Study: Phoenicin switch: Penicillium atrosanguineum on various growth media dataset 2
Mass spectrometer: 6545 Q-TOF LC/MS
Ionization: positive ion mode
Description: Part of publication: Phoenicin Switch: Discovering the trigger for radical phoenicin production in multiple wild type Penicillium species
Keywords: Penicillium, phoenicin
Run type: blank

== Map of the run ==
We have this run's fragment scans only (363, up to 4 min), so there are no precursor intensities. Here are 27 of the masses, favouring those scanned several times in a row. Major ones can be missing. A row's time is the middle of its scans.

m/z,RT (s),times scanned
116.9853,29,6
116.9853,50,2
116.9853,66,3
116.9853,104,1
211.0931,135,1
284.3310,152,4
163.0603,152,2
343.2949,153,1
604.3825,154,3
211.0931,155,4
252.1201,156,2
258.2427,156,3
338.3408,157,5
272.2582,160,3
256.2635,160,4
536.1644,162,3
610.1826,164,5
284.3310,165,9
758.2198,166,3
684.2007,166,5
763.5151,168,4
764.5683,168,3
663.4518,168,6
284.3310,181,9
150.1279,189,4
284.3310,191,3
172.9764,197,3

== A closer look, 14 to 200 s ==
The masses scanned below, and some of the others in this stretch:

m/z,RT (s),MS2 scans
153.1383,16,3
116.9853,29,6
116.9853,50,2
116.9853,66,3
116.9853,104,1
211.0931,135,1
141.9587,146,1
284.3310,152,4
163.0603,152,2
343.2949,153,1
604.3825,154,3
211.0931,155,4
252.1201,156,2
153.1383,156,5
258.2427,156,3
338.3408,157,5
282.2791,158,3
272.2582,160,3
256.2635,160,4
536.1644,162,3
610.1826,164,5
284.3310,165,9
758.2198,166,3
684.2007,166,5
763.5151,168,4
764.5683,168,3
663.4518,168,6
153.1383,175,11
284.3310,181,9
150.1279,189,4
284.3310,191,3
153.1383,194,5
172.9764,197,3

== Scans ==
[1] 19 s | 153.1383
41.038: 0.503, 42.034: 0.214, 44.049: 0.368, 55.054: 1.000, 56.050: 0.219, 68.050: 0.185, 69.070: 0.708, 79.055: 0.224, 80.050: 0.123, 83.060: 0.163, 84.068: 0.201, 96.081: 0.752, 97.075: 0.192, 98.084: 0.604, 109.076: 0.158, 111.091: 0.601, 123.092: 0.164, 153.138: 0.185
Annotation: The ion is C9H17N2+. Confidence 0.92.
Assigned peaks: 41.038 = C3H5+; 42.034 = C2H4N+; 44.049 = C2H6N+; 55.054 = C4H7+ loss of C5H10N2; 56.050 = C3H6N+ loss of C6H11N; 68.050 = C4H6N+ loss of C5H11N; 69.070 = C5H9+ loss of C4H8N2; 79.055 = C6H7+ loss of C3H10N2; 80.050 = C5H6N+ loss of C4H11N; 83.060 = C4H7N2+ loss of C5H10; 96.081 = C6H10N+ loss of C3H7N; 97.075 = C5H9N2+ loss of C4H8; 109.076 = C6H9N2+ loss of C3H8; 111.091 = C6H11N2+ loss of C3H6; 123.092 = C7H11N2+ loss of C2H6; 153.138 = precursor

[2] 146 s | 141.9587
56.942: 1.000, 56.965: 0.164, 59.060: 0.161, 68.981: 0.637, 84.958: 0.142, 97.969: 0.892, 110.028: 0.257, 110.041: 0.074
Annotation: Reads as inorganic or metal-containing ion. Confidence 0.80.

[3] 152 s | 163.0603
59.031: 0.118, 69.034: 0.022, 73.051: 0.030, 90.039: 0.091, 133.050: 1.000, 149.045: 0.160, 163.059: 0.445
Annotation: The ion is C6H11O5+. Confidence 0.98.
Assigned peaks: 133.050 = C5H9O4+ loss of CH2O; 149.045 = C5H9O5+ loss of CH2; 163.059 = precursor

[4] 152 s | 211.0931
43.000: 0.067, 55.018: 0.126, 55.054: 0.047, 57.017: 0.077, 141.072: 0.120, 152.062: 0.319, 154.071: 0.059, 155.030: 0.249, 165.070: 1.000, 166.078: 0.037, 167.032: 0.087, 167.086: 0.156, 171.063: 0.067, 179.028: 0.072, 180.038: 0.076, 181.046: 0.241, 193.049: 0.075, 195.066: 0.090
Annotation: Losses from the precursor: C4H8 to 155.030. Low-mass fragments fit 55.018 C3H3O+. Formula: undetermined. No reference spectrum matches.

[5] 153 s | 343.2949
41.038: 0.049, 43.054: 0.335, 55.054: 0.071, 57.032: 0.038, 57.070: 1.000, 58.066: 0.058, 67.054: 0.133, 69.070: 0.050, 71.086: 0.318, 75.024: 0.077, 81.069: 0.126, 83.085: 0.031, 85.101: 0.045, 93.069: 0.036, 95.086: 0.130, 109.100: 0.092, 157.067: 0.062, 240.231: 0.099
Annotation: Lauramidopropyl betaine, C19H38N2O3, [M+H]+, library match (level 2). SMILES C(CCCCCCCCCC)C(=O)NCCC[N+](C)(C)CC(=O)[O-] Branching and double-bond position are not determined by this spectrum.
Assigned peaks: 41.038 = C3H5+; 43.054 = C3H7+; 55.054 = C4H7+; 57.070 = C4H9+; 58.066 = C3H8N+; 67.054 = C5H7+; 69.070 = C5H9+; 71.086 = C5H11+; 81.069 = C6H9+; 83.085 = C6H11+; 85.101 = C6H13+; 93.069 = C7H9+; 95.086 = C7H11+; 109.100 = C8H13+; 240.231 = C15H30NO+

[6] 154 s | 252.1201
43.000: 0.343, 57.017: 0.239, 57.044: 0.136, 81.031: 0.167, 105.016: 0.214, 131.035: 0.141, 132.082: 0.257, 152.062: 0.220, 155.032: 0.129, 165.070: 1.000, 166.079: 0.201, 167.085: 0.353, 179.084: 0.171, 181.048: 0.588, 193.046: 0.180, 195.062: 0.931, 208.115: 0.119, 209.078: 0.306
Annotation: Losses from the precursor: C3H9N to 193.046. Low-mass fragments fit 57.044 C2H5N2+. Formula: undetermined. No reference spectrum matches.

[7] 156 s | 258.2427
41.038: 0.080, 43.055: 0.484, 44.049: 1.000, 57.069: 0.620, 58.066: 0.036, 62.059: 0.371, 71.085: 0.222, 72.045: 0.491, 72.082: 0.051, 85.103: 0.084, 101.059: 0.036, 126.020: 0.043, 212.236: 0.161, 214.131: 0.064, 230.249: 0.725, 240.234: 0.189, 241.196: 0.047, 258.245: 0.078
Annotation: C15H32NO2+; most likely C15H31NO2 as [M+H]+. No structure assigned. Confidence 0.97.
Structure candidates for C15H31NO2 [M+H]+, most likely first: CCCCCCCCCCCCN(C=O)CCO (in silico) 12%; not listed 88%
Assigned peaks: 41.038 = C3H5+; 43.055 = C3H7+; 44.049 = C2H6N+; 57.069 = C4H9+; 62.059 = C2H8NO+; 71.085 = C5H11+; 72.045 = C3H6NO+; 72.082 = C4H10N+; 85.103 = C6H13+; 212.236 = C14H30N+ loss of CH2O2; 230.249 = C14H32NO+ loss of CO; 240.234 = C15H30NO+ loss of H2O; 258.245 = precursor

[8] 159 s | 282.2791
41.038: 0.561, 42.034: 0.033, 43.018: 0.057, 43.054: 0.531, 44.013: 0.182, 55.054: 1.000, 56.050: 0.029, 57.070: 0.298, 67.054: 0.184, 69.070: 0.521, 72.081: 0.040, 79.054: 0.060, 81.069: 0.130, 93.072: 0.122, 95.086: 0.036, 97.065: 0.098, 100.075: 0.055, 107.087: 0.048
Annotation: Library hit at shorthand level: FA 18:1 amide | C18H35NO | [M+H]+. Belongs to fatty acid amide.
Assigned peaks: 41.038 = C3H5+; 43.054 = C3H7+; 44.013 = CH2NO+; 55.054 = C4H7+; 57.070 = C4H9+; 67.054 = C5H7+; 69.070 = C5H9+; 79.054 = C6H7+; 81.069 = C6H9+; 93.072 = C7H9+; 95.086 = C7H11+

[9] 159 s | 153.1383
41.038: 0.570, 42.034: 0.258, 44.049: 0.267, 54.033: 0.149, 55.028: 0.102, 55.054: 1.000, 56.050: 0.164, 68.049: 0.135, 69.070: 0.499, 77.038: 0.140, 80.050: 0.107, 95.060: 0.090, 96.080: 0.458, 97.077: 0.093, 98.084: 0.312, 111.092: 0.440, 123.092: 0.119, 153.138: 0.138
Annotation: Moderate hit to 1,8-Diazabicyclo[5.4.0]undec-7-ene, C1CCC2=NCCCN2CC1; C9H16N2 as [M+H]+. The formula is firmer than the structure. (Organoheterocyclic compounds / Azepanes).
Assigned peaks: 41.038 = C3H5+; 42.034 = C2H4N+; 44.049 = C2H6N+; 54.033 = C3H4N+ loss of C6H13N; 55.054 = C4H7+ loss of C5H10N2; 56.050 = C3H6N+ loss of C6H11N; 68.049 = C4H6N+ loss of C5H11N; 69.070 = C5H9+ loss of C4H8N2; 80.050 = C5H6N+ loss of C4H11N; 96.080 = C6H10N+ loss of C3H7N; 97.077 = C5H9N2+ loss of C4H8; 111.092 = C6H11N2+ loss of C3H6; 123.092 = C7H11N2+ loss of C2H6; 153.138 = precursor

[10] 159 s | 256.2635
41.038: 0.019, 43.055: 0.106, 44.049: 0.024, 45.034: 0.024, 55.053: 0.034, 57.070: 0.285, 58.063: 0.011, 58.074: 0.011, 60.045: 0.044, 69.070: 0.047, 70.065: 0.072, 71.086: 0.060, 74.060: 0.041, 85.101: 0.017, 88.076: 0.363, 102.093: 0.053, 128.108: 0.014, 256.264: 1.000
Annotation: [M+H]+ of 4-Dodecylmorpholine (C16H33NO); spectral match. CCCCCCCCCCCCN1CCOCC1 Chain isomers are possible.
Assigned peaks: 43.055 = C3H7+; 44.049 = C2H6N+; 57.070 = C4H9+; 70.065 = C4H8N+; 71.086 = C5H11+; 88.076 = C4H10NO+; 102.093 = C5H12NO+; 256.264 = precursor

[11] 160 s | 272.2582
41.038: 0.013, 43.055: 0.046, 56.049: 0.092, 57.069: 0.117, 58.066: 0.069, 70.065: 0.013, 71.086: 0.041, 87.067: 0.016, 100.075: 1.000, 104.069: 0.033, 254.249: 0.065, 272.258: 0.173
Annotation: C16H34NO2+; most likely C16H33NO2 as [M+H]+. No structure assigned. Confidence 0.93.
Structure candidates for C16H33NO2 [M+H]+, most likely first: 4-dodecyl-4-oxidomorpholin-4-ium, CCCCCCCCCCCC[N+]1([O-])CCOCC1 23%; not listed 77%
Assigned peaks: 43.055 = C3H7+; 56.049 = C3H6N+; 57.069 = C4H9+; 58.066 = C3H8N+; 71.086 = C5H11+; 100.075 = C5H10NO+; 254.249 = C16H32NO+ loss of H2O; 272.258 = precursor

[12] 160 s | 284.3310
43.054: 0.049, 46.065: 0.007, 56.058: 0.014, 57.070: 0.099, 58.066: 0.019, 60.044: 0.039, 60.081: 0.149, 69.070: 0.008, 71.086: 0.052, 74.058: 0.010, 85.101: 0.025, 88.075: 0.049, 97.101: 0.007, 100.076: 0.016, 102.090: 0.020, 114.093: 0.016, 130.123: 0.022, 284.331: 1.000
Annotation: C19H42N+; most likely C19H42N as [M]+. No structure assigned. Confidence 0.91. Class: Organonitrogen compounds.
Structure candidates for C19H42N [M]+, most likely first: cetrimonium, CCCCCCCCCCCCCCCC[N+](C)(C)C 16%; not listed 84%
Assigned peaks: 43.054 = C3H7+; 46.065 = C2H8N+; 57.070 = C4H9+; 58.066 = C3H8N+; 60.081 = C3H10N+; 69.070 = C5H9+; 71.086 = C5H11+; 85.101 = C6H13+; 97.101 = C7H13+; 284.331 = precursor

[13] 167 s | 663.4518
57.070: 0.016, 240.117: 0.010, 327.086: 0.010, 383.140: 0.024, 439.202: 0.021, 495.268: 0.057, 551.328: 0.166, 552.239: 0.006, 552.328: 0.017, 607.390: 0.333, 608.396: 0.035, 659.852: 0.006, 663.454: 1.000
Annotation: Level 3: C42H63O4P | [M+H]+ | Tris(2,4-di-tert-butylphenyl)phosphate or isomer | CC(C)(C)c1ccc(OP(=O)(Oc2ccc(C(C)(C)C)cc2C(C)(C)C)Oc2ccc(C(C)(C)C)cc2C(C)(C)C)c(C(C)(C)C)c1. Belongs to Organic acids and derivatives / Organic phosphoric acids and derivatives.
Assigned peaks: 383.140 = C22H24O4P+; 439.202 = C26H32O4P+; 495.268 = C30H40O4P+; 551.328 = C34H48O4P+; 607.390 = C38H56O4P+ loss of C4H8; 663.454 = precursor

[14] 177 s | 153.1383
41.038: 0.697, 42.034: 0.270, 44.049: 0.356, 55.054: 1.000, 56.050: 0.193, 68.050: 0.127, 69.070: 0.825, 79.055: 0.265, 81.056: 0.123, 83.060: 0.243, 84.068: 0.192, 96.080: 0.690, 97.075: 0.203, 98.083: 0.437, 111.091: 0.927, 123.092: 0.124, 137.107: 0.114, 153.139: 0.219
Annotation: [M+H]+, C9H16N2, C1CCCN2CCCN=C2C1, 1,8-Diazabicyclo[5.4.0]undec-7-ene [level 2].
Assigned peaks: 41.038 = C3H5+; 42.034 = C2H4N+; 44.049 = C2H6N+; 55.054 = C4H7+ loss of C5H10N2; 56.050 = C3H6N+ loss of C6H11N; 68.050 = C4H6N+ loss of C5H11N; 69.070 = C5H9+ loss of C4H8N2; 79.055 = C6H7+ loss of C3H10N2; 83.060 = C4H7N2+ loss of C5H10; 96.080 = C6H10N+ loss of C3H7N; 97.075 = C5H9N2+ loss of C4H8; 111.091 = C6H11N2+ loss of C3H6; 123.092 = C7H11N2+ loss of C2H6; 137.107 = C8H13N2+ loss of CH4; 153.139 = precursor

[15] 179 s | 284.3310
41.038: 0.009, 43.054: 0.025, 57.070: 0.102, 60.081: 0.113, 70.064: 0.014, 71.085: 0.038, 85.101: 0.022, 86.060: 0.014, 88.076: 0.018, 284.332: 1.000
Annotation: C19H42N+; most likely C19H42N as [M]+. No structure assigned. Confidence 0.96. Class: Organonitrogen compounds.
Structure candidates for C19H42N [M]+, most likely first: cetrimonium, CCCCCCCCCCCCCCCC[N+](C)(C)C 17%; not listed 83%
Assigned peaks: 41.038 = C3H5+; 43.054 = C3H7+; 57.070 = C4H9+; 60.081 = C3H10N+; 71.085 = C5H11+; 85.101 = C6H13+; 284.332 = precursor

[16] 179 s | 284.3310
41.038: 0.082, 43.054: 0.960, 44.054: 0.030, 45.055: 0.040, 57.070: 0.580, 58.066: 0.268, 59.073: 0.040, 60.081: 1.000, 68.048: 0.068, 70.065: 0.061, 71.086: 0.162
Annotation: C19H42N, [M]+: cetrimonium or an isomer (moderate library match). CCCCCCCCCCCCCCCC[N+](C)(C)C Chain isomers are possible. Belongs to Organic nitrogen compounds / Organonitrogen compounds.
Assigned peaks: 41.038 = C3H5+; 43.054 = C3H7+; 57.070 = C4H9+; 58.066 = C3H8N+; 60.081 = C3H10N+; 71.086 = C5H11+

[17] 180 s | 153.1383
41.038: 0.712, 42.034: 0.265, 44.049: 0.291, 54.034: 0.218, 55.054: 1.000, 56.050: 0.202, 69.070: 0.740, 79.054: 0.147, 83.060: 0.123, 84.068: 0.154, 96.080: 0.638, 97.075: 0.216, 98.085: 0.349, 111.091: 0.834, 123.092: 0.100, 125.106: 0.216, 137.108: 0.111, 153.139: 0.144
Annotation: 1,8-Diazabicyclo[5.4.0]undec-7-ene, C9H16N2, [M+H]+, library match (level 2). SMILES C1CCC2=NCCCN2CC1 Regioisomers cannot be ruled out by MS2.
Assigned peaks: 41.038 = C3H5+; 42.034 = C2H4N+; 44.049 = C2H6N+; 54.034 = C3H4N+ loss of C6H13N; 55.054 = C4H7+ loss of C5H10N2; 56.050 = C3H6N+ loss of C6H11N; 69.070 = C5H9+ loss of C4H8N2; 79.054 = C6H7+ loss of C3H10N2; 83.060 = C4H7N2+ loss of C5H10; 96.080 = C6H10N+ loss of C3H7N; 97.075 = C5H9N2+ loss of C4H8; 111.091 = C6H11N2+ loss of C3H6; 123.092 = C7H11N2+ loss of C2H6; 125.106 = C7H13N2+ loss of C2H4; 137.108 = C8H13N2+ loss of CH4; 153.139 = precursor

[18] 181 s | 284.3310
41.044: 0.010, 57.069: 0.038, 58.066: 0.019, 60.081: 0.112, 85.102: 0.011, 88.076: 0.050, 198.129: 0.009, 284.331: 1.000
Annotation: C19H42N+; most likely C19H42N as [M]+. No structure assigned. Confidence 0.95. Class: Organonitrogen compounds.
Structure candidates for C19H42N [M]+, most likely first: cetrimonium, CCCCCCCCCCCCCCCC[N+](C)(C)C 17%; not listed 83%
Assigned peaks: 57.069 = C4H9+; 58.066 = C3H8N+; 60.081 = C3H10N+; 85.102 = C6H13+; 284.331 = precursor

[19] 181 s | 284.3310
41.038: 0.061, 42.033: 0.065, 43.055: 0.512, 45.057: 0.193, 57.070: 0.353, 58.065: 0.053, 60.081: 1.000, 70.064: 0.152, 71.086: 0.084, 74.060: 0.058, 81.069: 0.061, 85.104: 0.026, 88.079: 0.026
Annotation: C19H42N, [M]+: cetrimonium or an isomer (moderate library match). CCCCCCCCCCCCCCCC[N+](C)(C)C Branching and double-bond position are not determined by this spectrum. (Organic nitrogen compounds > Organonitrogen compounds).
Assigned peaks: 41.038 = C3H5+; 43.055 = C3H7+; 57.070 = C4H9+; 58.065 = C3H8N+; 60.081 = C3H10N+; 71.086 = C5H11+

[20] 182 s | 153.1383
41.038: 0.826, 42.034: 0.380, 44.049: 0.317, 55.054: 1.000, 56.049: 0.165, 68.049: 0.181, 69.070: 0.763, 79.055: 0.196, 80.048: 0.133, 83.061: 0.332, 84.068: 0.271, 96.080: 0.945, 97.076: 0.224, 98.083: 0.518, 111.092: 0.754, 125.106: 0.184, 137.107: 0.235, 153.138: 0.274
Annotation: Neutral formula C9H16N2 ([M+H]+); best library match 1,8-Diazabicyclo[5.4.0]undec-7-ene, SMILES N12CCCCCC1=NCCC2. Compound class: Organoheterocyclic compounds > Azepanes.
Assigned peaks: 41.038 = C3H5+; 42.034 = C2H4N+; 44.049 = C2H6N+; 55.054 = C4H7+ loss of C5H10N2; 56.049 = C3H6N+ loss of C6H11N; 68.049 = C4H6N+ loss of C5H11N; 69.070 = C5H9+ loss of C4H8N2; 79.055 = C6H7+ loss of C3H10N2; 80.048 = C5H6N+ loss of C4H11N; 83.061 = C4H7N2+ loss of C5H10; 96.080 = C6H10N+ loss of C3H7N; 97.076 = C5H9N2+ loss of C4H8; 111.092 = C6H11N2+ loss of C3H6; 125.106 = C7H13N2+ loss of C2H4; 137.107 = C8H13N2+ loss of CH4; 153.138 = precursor

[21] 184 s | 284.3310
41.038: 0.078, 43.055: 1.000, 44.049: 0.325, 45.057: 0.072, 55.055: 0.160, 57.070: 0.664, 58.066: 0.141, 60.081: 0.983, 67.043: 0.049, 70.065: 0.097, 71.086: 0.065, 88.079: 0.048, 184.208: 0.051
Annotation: [M]+, C19H42N, CCCCCCCCCCCCCCCC[N+](C)(C)C, cetrimonium [level 2] Chain, branch and double-bond positions are not determined. Compound class: Organonitrogen compounds.
Assigned peaks: 41.038 = C3H5+; 43.055 = C3H7+; 44.049 = C2H6N+; 55.055 = C4H7+; 57.070 = C4H9+; 58.066 = C3H8N+; 60.081 = C3H10N+; 71.086 = C5H11+

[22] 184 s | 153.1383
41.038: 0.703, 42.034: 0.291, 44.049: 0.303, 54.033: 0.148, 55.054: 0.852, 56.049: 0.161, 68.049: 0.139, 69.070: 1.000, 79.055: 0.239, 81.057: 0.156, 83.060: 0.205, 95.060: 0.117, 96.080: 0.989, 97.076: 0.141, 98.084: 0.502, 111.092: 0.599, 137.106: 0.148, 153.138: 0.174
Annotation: Level 2: 1,8-Diazabicyclo[5.4.0]undec-7-ene | C9H16N2 | [M+H]+ | C1CCC2=NCCCN2CC1.
Assigned peaks: 41.038 = C3H5+; 42.034 = C2H4N+; 44.049 = C2H6N+; 54.033 = C3H4N+ loss of C6H13N; 55.054 = C4H7+ loss of C5H10N2; 56.049 = C3H6N+ loss of C6H11N; 68.049 = C4H6N+ loss of C5H11N; 69.070 = C5H9+ loss of C4H8N2; 79.055 = C6H7+ loss of C3H10N2; 83.060 = C4H7N2+ loss of C5H10; 96.080 = C6H10N+ loss of C3H7N; 97.076 = C5H9N2+ loss of C4H8; 111.092 = C6H11N2+ loss of C3H6; 137.106 = C8H13N2+ loss of CH4; 153.138 = precursor

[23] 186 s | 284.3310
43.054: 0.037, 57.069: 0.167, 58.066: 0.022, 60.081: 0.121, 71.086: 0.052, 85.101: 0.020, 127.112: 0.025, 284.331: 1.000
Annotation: C19H42N+; most likely C19H42N as [M]+. No structure assigned. Confidence 0.97. Class: Organonitrogen compounds.
Structure candidates for C19H42N [M]+, most likely first: cetrimonium, CCCCCCCCCCCCCCCC[N+](C)(C)C 17%; not listed 83%
Assigned peaks: 43.054 = C3H7+; 57.069 = C4H9+; 58.066 = C3H8N+; 60.081 = C3H10N+; 71.086 = C5H11+; 85.101 = C6H13+; 284.331 = precursor

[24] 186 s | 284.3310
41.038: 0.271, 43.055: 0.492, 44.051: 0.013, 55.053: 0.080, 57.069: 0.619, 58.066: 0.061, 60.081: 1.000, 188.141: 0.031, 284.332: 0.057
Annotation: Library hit: cetrimonium; C19H42N; [M]+; CCCCCCCCCCCCCCCC[N+](C)(C)C. Chain isomers are possible. Compound class: Organic nitrogen compounds > Organonitrogen compounds.
Assigned peaks: 41.038 = C3H5+; 43.055 = C3H7+; 55.053 = C4H7+; 57.069 = C4H9+; 58.066 = C3H8N+; 60.081 = C3H10N+; 284.332 = precursor

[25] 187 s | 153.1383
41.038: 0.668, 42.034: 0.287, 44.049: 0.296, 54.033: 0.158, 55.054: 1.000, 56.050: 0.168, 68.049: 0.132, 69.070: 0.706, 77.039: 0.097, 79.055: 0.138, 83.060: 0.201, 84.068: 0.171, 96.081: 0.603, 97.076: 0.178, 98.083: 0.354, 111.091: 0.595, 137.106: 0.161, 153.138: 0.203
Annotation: Neutral formula C9H16N2 ([M+H]+); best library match 1,8-Diazabicyclo[5.4.0]undec-7-ene, SMILES C1CCC2=NCCCN2CC1. Compound class: Organoheterocyclic compounds > Azepanes.
Assigned peaks: 41.038 = C3H5+; 42.034 = C2H4N+; 44.049 = C2H6N+; 54.033 = C3H4N+ loss of C6H13N; 55.054 = C4H7+ loss of C5H10N2; 56.050 = C3H6N+ loss of C6H11N; 68.049 = C4H6N+ loss of C5H11N; 69.070 = C5H9+ loss of C4H8N2; 79.055 = C6H7+ loss of C3H10N2; 83.060 = C4H7N2+ loss of C5H10; 96.081 = C6H10N+ loss of C3H7N; 97.076 = C5H9N2+ loss of C4H8; 111.091 = C6H11N2+ loss of C3H6; 137.106 = C8H13N2+ loss of CH4; 153.138 = precursor

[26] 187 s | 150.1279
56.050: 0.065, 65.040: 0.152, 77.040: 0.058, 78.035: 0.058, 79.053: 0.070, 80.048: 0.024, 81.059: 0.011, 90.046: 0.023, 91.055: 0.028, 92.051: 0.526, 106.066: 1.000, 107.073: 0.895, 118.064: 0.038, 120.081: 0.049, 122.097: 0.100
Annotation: The ion is C10H16N+. Confidence 0.96. Class: Pyridines and derivatives.
Assigned peaks: 56.050 = C3H6N+ loss of C7H10; 65.040 = C5H5+ loss of C5H11N; 77.040 = C6H5+ loss of C4H11N; 78.035 = C5H4N+ loss of C5H12; 79.053 = C6H7+ loss of C4H9N; 92.051 = C6H6N+ loss of C4H10; 106.066 = C7H8N+ loss of C3H8; 120.081 = C8H10N+ loss of C2H6; 122.097 = C8H12N+ loss of C2H4

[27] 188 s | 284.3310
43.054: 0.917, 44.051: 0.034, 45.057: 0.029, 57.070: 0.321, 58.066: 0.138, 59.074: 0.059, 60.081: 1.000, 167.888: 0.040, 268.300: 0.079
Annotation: [M]+ of C19H42N. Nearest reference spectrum cetrimonium, CCCCCCCCCCCCCCCC[N+](C)(C)C; the fit is partial, so an isomer is as likely. Chain isomers are possible. Class: Organic nitrogen compounds > Organonitrogen compounds.
Assigned peaks: 43.054 = C3H7+; 44.051 = C2H6N+; 57.070 = C4H9+; 58.066 = C3H8N+; 60.081 = C3H10N+

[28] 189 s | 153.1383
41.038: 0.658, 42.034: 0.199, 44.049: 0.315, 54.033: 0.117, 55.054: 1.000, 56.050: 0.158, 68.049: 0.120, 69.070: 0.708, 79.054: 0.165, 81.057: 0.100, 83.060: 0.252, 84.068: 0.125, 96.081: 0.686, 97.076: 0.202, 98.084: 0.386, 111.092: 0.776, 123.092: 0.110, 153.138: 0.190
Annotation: Putatively 1,8-Diazabicyclo[5.4.0]undec-7-ene (C9H16N2, [M+H]+): C1CCC2=NCCCN2CC1.
Assigned peaks: 41.038 = C3H5+; 42.034 = C2H4N+; 44.049 = C2H6N+; 54.033 = C3H4N+ loss of C6H13N; 55.054 = C4H7+ loss of C5H10N2; 56.050 = C3H6N+ loss of C6H11N; 68.049 = C4H6N+ loss of C5H11N; 69.070 = C5H9+ loss of C4H8N2; 79.054 = C6H7+ loss of C3H10N2; 83.060 = C4H7N2+ loss of C5H10; 96.081 = C6H10N+ loss of C3H7N; 97.076 = C5H9N2+ loss of C4H8; 111.092 = C6H11N2+ loss of C3H6; 123.092 = C7H11N2+ loss of C2H6; 153.138 = precursor

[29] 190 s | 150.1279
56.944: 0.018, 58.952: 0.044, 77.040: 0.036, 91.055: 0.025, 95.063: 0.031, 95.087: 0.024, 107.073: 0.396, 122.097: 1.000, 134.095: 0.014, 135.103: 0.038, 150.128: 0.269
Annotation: The ion is C10H16N+. Confidence 0.99.
Assigned peaks: 122.097 = C8H12N+ loss of C2H4; 150.128 = precursor

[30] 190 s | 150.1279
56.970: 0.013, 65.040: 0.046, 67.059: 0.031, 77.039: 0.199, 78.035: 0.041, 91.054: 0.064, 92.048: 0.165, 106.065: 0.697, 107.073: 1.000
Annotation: The ion is C10H16N+. Confidence 0.99. Class: Pyridines and derivatives.
Assigned peaks: 65.040 = C5H5+ loss of C5H11N; 77.039 = C6H5+ loss of C4H11N; 78.035 = C5H4N+ loss of C5H12; 91.054 = C7H7+ loss of C3H9N; 92.048 = C6H6N+ loss of C4H10; 106.065 = C7H8N+ loss of C3H8

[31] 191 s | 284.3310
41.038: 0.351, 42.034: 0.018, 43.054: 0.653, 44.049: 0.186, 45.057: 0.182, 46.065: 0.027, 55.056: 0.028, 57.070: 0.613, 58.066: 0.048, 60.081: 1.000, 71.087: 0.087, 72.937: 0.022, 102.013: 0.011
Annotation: Level 2: cetrimonium | C19H42N | [M]+ | CCCCCCCCCCCCCCCC[N+](C)(C)C Branching and double-bond position are not determined by this spectrum. Belongs to Organic nitrogen compounds / Organonitrogen compounds.
Assigned peaks: 41.038 = C3H5+; 43.054 = C3H7+; 44.049 = C2H6N+; 55.056 = C4H7+; 57.070 = C4H9+; 58.066 = C3H8N+; 60.081 = C3H10N+; 71.087 = C5H11+

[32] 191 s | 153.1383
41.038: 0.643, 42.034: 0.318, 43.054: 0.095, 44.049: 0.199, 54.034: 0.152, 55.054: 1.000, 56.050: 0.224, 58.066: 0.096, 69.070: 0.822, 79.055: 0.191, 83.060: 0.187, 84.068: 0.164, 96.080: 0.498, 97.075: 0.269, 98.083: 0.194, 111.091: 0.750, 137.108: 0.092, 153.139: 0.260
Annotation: C9H16N2, [M+H]+: 1,8-Diazabicyclo[5.4.0]undec-7-ene or an isomer (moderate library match). C1CCC2=NCCCN2CC1.
Assigned peaks: 41.038 = C3H5+; 42.034 = C2H4N+; 44.049 = C2H6N+; 54.034 = C3H4N+ loss of C6H13N; 55.054 = C4H7+ loss of C5H10N2; 56.050 = C3H6N+ loss of C6H11N; 69.070 = C5H9+ loss of C4H8N2; 79.055 = C6H7+ loss of C3H10N2; 83.060 = C4H7N2+ loss of C5H10; 96.080 = C6H10N+ loss of C3H7N; 97.075 = C5H9N2+ loss of C4H8; 111.091 = C6H11N2+ loss of C3H6; 137.108 = C8H13N2+ loss of CH4; 153.139 = precursor

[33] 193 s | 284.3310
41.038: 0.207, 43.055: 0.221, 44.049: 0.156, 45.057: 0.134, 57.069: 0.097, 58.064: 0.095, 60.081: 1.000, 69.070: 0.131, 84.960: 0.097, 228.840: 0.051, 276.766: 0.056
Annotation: C19H42N, [M]+: cetrimonium or an isomer (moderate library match). CCCCCCCCCCCCCCCC[N+](C)(C)C Chain, branch and double-bond positions are not determined. Belongs to Organic nitrogen compounds / Organonitrogen compounds.
Assigned peaks: 41.038 = C3H5+; 43.055 = C3H7+; 44.049 = C2H6N+; 57.069 = C4H9+; 58.064 = C3H8N+; 60.081 = C3H10N+

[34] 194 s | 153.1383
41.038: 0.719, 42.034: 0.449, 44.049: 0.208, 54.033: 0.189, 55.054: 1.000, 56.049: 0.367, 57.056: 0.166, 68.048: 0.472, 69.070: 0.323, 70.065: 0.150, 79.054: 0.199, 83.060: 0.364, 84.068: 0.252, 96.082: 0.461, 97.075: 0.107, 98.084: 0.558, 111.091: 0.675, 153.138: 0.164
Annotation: Level 3: C9H16N2 | [M+H]+ | 1,8-Diazabicyclo[5.4.0]undec-7-ene or isomer | C1CCC2=NCCCN2CC1.
Assigned peaks: 41.038 = C3H5+; 42.034 = C2H4N+; 44.049 = C2H6N+; 54.033 = C3H4N+ loss of C6H13N; 55.054 = C4H7+ loss of C5H10N2; 56.049 = C3H6N+ loss of C6H11N; 68.048 = C4H6N+ loss of C5H11N; 69.070 = C5H9+ loss of C4H8N2; 79.054 = C6H7+ loss of C3H10N2; 83.060 = C4H7N2+ loss of C5H10; 96.082 = C6H10N+ loss of C3H7N; 97.075 = C5H9N2+ loss of C4H8; 111.091 = C6H11N2+ loss of C3H6; 153.138 = precursor

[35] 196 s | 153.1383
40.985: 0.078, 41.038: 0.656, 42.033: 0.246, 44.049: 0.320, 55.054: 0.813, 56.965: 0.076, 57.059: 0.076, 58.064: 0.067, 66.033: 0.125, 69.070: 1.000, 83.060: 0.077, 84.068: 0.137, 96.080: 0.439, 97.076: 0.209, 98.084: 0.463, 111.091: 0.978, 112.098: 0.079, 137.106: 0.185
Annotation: Level 3: C9H16N2 | [M+H]+ | 1,8-Diazabicyclo[5.4.0]undec-7-ene or isomer | C1CCC2=NCCCN2CC1. (Azepanes).
Assigned peaks: 41.038 = C3H5+; 42.033 = C2H4N+; 44.049 = C2H6N+; 55.054 = C4H7+ loss of C5H10N2; 69.070 = C5H9+ loss of C4H8N2; 83.060 = C4H7N2+ loss of C5H10; 96.080 = C6H10N+ loss of C3H7N; 97.076 = C5H9N2+ loss of C4H8; 111.091 = C6H11N2+ loss of C3H6; 137.106 = C8H13N2+ loss of CH4

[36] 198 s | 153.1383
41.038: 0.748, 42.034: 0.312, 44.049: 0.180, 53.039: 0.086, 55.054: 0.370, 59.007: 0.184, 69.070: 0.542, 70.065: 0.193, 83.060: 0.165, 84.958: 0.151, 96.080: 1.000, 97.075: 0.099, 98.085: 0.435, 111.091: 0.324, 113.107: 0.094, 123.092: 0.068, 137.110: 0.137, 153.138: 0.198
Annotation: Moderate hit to 1,8-Diazabicyclo[5.4.0]undec-7-ene, C1CCC2=NCCCN2CC1; C9H16N2 as [M+H]+. The formula is firmer than the structure. (Organoheterocyclic compounds > Azepanes).
Assigned peaks: 41.038 = C3H5+; 42.034 = C2H4N+; 44.049 = C2H6N+; 55.054 = C4H7+ loss of C5H10N2; 69.070 = C5H9+ loss of C4H8N2; 83.060 = C4H7N2+ loss of C5H10; 96.080 = C6H10N+ loss of C3H7N; 97.075 = C5H9N2+ loss of C4H8; 111.091 = C6H11N2+ loss of C3H6; 123.092 = C7H11N2+ loss of C2H6; 153.138 = precursor

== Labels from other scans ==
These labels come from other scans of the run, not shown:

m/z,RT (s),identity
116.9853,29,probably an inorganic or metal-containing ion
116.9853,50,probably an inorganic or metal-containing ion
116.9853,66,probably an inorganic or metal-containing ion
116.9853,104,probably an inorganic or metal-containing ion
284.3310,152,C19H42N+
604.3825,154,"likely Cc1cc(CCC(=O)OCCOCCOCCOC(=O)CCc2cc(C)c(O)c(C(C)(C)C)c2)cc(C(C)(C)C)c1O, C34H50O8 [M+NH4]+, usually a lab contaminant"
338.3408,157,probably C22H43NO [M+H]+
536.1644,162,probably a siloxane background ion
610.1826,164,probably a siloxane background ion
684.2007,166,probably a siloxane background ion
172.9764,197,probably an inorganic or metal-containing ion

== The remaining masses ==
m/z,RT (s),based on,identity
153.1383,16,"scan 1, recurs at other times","C9H17N2+ (perhaps background, or a peak's tail)"
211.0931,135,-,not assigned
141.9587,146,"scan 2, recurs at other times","probably an inorganic or metal-containing ion (perhaps background, or a peak's tail)"
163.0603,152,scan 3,C6H11O5+
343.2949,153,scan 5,"putatively Lauramidopropyl betaine or an isomer, C19H38N2O3 [M+H]+, usually a lab contaminant"
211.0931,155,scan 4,not assigned
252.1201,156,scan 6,not assigned
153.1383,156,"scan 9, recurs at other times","tentatively 1,8-Diazabicyclo[5.4.0]undec-7-ene or an isomer, C9H16N2 [M+H]+, usually a lab contaminant (perhaps background, or a peak's tail)"
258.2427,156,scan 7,probably C15H31NO2 [M+H]+
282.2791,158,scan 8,"putatively FA 18:1 amide, C18H35NO [M+H]+, usually a lab contaminant"
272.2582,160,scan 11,probably C16H33NO2 [M+H]+
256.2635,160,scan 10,"putatively 4-Dodecylmorpholine or an isomer, C16H33NO [M+H]+, usually a lab contaminant"
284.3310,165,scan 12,probably C19H42N [M]+
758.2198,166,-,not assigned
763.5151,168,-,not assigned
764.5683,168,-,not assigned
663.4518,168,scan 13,"tentatively Tris(2,4-di-tert-butylphenyl)phosphate or an isomer, C42H63O4P [M+H]+, usually a lab contaminant"
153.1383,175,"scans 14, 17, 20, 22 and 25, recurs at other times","putatively 1,8-Diazabicyclo[5.4.0]undec-7-ene, C9H16N2 [M+H]+, usually a lab contaminant (perhaps background, or a peak's tail)"
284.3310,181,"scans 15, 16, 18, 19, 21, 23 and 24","putatively cetrimonium or an isomer, C19H42N [M]+, usually a lab contaminant"
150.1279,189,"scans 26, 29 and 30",C10H16N+
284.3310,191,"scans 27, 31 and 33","putatively cetrimonium or an isomer, C19H42N [M]+, usually a lab contaminant"
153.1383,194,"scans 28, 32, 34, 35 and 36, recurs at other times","putatively 1,8-Diazabicyclo[5.4.0]undec-7-ene, C9H16N2 [M+H]+, usually a lab contaminant (perhaps background, or a peak's tail)"